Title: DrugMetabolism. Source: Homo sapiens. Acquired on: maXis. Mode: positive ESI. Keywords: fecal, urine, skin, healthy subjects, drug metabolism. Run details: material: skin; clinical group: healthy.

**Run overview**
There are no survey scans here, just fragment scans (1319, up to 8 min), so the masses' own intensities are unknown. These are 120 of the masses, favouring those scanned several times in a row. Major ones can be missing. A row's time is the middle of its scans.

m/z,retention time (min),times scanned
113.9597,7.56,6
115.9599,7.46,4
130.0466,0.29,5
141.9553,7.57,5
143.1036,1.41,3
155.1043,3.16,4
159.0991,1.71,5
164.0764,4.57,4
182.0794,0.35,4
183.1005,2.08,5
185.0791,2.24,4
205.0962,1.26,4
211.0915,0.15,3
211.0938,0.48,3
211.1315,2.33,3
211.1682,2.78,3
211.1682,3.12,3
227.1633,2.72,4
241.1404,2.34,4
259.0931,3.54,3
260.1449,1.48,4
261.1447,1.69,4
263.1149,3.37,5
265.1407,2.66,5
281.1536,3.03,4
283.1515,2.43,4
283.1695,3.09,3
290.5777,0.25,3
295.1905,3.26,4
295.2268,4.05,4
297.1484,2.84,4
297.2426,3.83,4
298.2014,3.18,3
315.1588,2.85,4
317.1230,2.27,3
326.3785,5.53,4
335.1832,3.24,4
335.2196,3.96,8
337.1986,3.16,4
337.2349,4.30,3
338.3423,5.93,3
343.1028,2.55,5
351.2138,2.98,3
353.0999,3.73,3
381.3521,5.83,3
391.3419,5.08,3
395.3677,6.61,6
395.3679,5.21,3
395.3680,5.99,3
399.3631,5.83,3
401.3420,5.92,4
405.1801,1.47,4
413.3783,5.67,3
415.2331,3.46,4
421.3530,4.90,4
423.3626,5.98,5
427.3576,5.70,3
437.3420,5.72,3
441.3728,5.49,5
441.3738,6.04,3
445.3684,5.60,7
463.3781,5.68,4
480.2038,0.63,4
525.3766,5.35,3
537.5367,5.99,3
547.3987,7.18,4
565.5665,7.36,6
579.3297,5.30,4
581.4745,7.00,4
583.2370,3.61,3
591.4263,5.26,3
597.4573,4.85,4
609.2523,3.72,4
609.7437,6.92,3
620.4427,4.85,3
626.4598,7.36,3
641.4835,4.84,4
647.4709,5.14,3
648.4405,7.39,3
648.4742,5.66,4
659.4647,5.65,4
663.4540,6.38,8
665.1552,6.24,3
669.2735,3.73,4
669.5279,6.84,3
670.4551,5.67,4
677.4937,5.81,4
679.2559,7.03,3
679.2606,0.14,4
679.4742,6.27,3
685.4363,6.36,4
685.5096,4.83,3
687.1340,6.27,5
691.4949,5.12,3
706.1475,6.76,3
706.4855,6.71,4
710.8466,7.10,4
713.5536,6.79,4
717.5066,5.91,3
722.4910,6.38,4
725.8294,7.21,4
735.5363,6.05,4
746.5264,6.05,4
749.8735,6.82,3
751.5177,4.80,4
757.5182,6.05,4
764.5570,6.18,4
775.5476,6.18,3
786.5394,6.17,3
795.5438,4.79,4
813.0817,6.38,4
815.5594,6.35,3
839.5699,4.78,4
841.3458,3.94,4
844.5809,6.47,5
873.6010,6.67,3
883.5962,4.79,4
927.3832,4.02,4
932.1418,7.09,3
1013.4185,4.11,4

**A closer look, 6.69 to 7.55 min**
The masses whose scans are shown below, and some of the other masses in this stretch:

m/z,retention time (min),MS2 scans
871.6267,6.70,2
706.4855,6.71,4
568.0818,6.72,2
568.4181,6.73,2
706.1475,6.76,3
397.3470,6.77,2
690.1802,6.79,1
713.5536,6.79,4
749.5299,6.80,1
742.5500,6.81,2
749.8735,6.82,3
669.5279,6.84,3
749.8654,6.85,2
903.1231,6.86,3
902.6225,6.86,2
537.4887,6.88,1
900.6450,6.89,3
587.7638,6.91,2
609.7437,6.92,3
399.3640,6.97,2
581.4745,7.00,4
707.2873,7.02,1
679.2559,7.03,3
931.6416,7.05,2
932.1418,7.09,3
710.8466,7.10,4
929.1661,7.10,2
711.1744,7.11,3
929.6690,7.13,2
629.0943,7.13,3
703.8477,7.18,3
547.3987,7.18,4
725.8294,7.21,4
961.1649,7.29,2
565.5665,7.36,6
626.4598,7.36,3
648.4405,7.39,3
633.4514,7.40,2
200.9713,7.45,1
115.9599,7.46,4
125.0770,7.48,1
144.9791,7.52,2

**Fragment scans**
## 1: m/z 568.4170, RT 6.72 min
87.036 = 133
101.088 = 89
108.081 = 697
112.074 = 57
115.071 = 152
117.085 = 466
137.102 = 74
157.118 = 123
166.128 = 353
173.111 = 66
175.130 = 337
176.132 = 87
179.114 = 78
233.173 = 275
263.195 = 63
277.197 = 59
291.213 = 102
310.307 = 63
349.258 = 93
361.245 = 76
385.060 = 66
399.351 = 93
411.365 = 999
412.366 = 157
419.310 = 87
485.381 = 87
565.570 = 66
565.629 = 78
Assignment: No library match. Formula: undetermined. Small ions: 108.081 C7H10N+.

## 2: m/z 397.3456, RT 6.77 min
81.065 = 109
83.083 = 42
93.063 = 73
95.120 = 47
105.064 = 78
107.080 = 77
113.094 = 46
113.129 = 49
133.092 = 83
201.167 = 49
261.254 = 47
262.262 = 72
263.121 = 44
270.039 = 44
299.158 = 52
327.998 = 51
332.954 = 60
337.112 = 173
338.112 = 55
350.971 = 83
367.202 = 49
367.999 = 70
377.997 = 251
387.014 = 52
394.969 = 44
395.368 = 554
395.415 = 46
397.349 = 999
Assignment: Tentative composition C28H45O+. A better scan would help confirm this.

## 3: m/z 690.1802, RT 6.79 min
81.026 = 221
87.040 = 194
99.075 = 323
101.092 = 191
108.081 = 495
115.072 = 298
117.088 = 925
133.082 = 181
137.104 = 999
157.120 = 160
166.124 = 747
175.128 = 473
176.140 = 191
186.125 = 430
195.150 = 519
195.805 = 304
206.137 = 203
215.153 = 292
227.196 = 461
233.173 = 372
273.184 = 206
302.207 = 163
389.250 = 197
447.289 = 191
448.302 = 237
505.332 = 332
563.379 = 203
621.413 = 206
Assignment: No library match. Formula: undetermined. Small ions: 166.124 C10H16NO+, 108.081 C7H10N+.

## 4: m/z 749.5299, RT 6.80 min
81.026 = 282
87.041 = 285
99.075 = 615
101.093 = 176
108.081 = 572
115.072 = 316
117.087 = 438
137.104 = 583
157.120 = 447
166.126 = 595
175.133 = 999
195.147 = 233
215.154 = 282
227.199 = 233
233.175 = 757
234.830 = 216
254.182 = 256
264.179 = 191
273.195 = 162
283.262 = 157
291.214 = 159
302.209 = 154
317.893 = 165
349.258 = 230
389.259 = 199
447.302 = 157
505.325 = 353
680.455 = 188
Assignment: Tentative composition C42H78KO8+. This ion alone may not settle the call. Much of the strong signal is not assigned to this ion.

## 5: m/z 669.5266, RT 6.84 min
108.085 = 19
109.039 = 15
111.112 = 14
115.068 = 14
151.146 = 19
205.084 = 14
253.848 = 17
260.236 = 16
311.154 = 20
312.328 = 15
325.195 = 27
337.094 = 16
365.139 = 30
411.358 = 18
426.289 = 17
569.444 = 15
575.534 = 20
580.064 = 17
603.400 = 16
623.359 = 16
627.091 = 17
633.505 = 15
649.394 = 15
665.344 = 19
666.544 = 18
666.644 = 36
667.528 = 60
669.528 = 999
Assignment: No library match. Formula: undetermined. Precursor loses 2 H2O to 633.505.

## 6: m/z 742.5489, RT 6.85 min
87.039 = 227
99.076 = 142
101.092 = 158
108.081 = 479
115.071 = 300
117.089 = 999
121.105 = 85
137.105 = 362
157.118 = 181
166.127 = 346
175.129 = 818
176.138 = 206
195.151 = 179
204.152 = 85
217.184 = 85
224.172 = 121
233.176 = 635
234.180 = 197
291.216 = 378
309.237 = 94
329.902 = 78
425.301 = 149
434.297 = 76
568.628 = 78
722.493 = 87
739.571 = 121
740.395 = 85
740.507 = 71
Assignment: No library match. Formula: undetermined. Small ions: 108.081 C7H10N+.

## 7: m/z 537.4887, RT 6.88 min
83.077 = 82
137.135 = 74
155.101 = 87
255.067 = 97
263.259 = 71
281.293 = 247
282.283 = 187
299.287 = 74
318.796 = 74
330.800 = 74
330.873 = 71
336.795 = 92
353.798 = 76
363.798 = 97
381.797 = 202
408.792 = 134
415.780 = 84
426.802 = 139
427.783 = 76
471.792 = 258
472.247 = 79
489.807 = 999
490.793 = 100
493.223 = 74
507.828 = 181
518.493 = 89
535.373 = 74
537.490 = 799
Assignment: Tentative composition C34H65O4+. This ion alone may not settle the call. Much of the strong signal is not assigned to this ion.

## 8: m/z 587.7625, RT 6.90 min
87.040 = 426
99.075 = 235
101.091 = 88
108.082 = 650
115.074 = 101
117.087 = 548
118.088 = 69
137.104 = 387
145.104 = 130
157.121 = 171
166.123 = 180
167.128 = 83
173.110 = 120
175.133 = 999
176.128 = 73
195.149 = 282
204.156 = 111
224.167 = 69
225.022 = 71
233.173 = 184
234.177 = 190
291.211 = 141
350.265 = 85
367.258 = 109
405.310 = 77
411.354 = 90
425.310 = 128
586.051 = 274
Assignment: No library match. Formula: undetermined. Small ions: 166.123 C10H16NO+, 108.082 C7H10N+.

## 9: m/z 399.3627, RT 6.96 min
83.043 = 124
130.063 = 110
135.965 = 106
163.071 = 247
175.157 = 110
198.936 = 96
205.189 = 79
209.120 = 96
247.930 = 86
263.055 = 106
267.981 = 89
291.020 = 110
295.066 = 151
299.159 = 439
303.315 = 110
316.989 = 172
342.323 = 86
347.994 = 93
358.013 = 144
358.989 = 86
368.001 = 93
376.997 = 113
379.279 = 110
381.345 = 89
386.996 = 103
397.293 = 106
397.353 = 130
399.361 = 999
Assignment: Tentative composition C28H47O+. A better scan would help confirm this.

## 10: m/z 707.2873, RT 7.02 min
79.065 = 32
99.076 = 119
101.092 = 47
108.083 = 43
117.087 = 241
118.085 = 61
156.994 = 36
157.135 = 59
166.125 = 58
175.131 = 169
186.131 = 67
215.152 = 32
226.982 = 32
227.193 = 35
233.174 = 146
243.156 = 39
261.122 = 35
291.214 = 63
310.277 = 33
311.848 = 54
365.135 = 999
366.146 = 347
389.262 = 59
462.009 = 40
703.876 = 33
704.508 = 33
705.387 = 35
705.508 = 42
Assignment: Formula C33H36F2N10O6 ([M+H]+), rings plus double bonds: 20. No structure assigned.
Peak formulas, by exact mass:
118.085: C5H12NO2+
108.083: C4H11FNO+

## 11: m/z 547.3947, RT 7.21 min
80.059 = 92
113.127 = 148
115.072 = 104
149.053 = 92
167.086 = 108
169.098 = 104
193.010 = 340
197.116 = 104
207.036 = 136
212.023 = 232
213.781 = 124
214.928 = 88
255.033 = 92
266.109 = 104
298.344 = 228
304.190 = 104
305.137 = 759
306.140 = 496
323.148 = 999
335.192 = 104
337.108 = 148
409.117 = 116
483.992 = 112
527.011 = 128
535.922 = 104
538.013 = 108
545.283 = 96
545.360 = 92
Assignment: Ion formula C33H55O6+; adduct and structure open. A better scan would help confirm this. Much of the strong signal is not assigned to this ion.

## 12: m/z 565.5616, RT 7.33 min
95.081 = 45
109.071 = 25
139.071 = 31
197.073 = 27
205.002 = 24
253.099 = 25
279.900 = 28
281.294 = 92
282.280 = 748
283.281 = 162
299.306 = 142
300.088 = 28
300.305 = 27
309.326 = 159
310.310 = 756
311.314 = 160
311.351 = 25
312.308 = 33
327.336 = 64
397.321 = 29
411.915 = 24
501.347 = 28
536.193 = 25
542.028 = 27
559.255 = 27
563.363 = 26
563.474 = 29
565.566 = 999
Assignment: [M+H]+ of C36H72N2O2; probably N-[2-(hexadecanoylamino)ethyl]octadecanamide, CCCCCCCCCCCCCCCCCC(=O)NCCNC(=O)CCCCCCCCCCCCCCC or a near isomer.
Peak formulas, by exact mass:
565.566: C36H73N2O2+ precursor
327.336: C20H43N2O+
310.310: C20H40NO+
309.326: C20H41N2+
299.306: C18H39N2O+
282.280: C18H36NO+
281.294: C18H37N2+

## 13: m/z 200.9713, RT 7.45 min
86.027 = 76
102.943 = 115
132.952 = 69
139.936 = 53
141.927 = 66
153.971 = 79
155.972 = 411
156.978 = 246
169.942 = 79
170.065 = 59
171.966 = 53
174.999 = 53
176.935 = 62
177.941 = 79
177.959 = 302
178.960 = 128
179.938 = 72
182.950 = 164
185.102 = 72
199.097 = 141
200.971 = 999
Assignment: Likely inorganic or metal-containing ion. A better scan would help confirm this.

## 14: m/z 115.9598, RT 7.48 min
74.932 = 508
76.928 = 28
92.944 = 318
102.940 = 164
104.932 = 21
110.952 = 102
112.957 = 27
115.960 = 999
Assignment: Likely inorganic or metal-containing ion.

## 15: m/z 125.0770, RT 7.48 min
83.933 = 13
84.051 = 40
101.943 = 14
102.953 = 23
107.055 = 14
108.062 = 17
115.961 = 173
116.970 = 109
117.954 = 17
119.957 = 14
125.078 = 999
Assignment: Likely inorganic or metal-containing ion.

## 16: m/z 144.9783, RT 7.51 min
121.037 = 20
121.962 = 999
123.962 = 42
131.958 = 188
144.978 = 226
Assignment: Likely inorganic or metal-containing ion. A better scan would help confirm this.

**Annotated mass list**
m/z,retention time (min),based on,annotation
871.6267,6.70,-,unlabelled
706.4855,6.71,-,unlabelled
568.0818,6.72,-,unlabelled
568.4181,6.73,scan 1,unlabelled
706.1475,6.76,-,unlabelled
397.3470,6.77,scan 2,tentatively C28H45O+
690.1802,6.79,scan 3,unlabelled
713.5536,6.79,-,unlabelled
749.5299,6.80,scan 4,tentatively C42H78KO8+ (the spectrum may be mixed)
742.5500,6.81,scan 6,unlabelled
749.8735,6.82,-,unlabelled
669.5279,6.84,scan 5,unlabelled
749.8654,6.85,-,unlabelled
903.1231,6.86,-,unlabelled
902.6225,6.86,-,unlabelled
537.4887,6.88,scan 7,tentatively C34H65O4+ (the spectrum may be mixed)
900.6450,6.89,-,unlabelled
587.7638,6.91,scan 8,unlabelled
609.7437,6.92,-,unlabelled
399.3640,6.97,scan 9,tentatively C28H47O+
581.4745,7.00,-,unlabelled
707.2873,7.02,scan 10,probably C33H36F2N10O6 [M+H]+
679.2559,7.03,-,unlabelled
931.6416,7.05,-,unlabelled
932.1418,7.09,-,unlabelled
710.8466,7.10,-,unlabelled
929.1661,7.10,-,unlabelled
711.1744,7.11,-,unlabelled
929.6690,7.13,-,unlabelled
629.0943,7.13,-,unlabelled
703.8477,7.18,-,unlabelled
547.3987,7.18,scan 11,probably C33H55O6+ (the spectrum may be mixed)
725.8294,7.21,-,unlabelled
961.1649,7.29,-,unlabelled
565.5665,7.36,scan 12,"likely N-[2-(hexadecanoylamino)ethyl]octadecanamide or an isomer, C36H72N2O2 [M+H]+, usually a lab contaminant"
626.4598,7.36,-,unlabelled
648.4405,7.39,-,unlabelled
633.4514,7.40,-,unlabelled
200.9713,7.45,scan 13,probably an inorganic or metal-containing ion
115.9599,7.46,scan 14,probably an inorganic or metal-containing ion
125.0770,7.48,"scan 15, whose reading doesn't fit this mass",unlabelled
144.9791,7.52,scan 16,probably an inorganic or metal-containing ion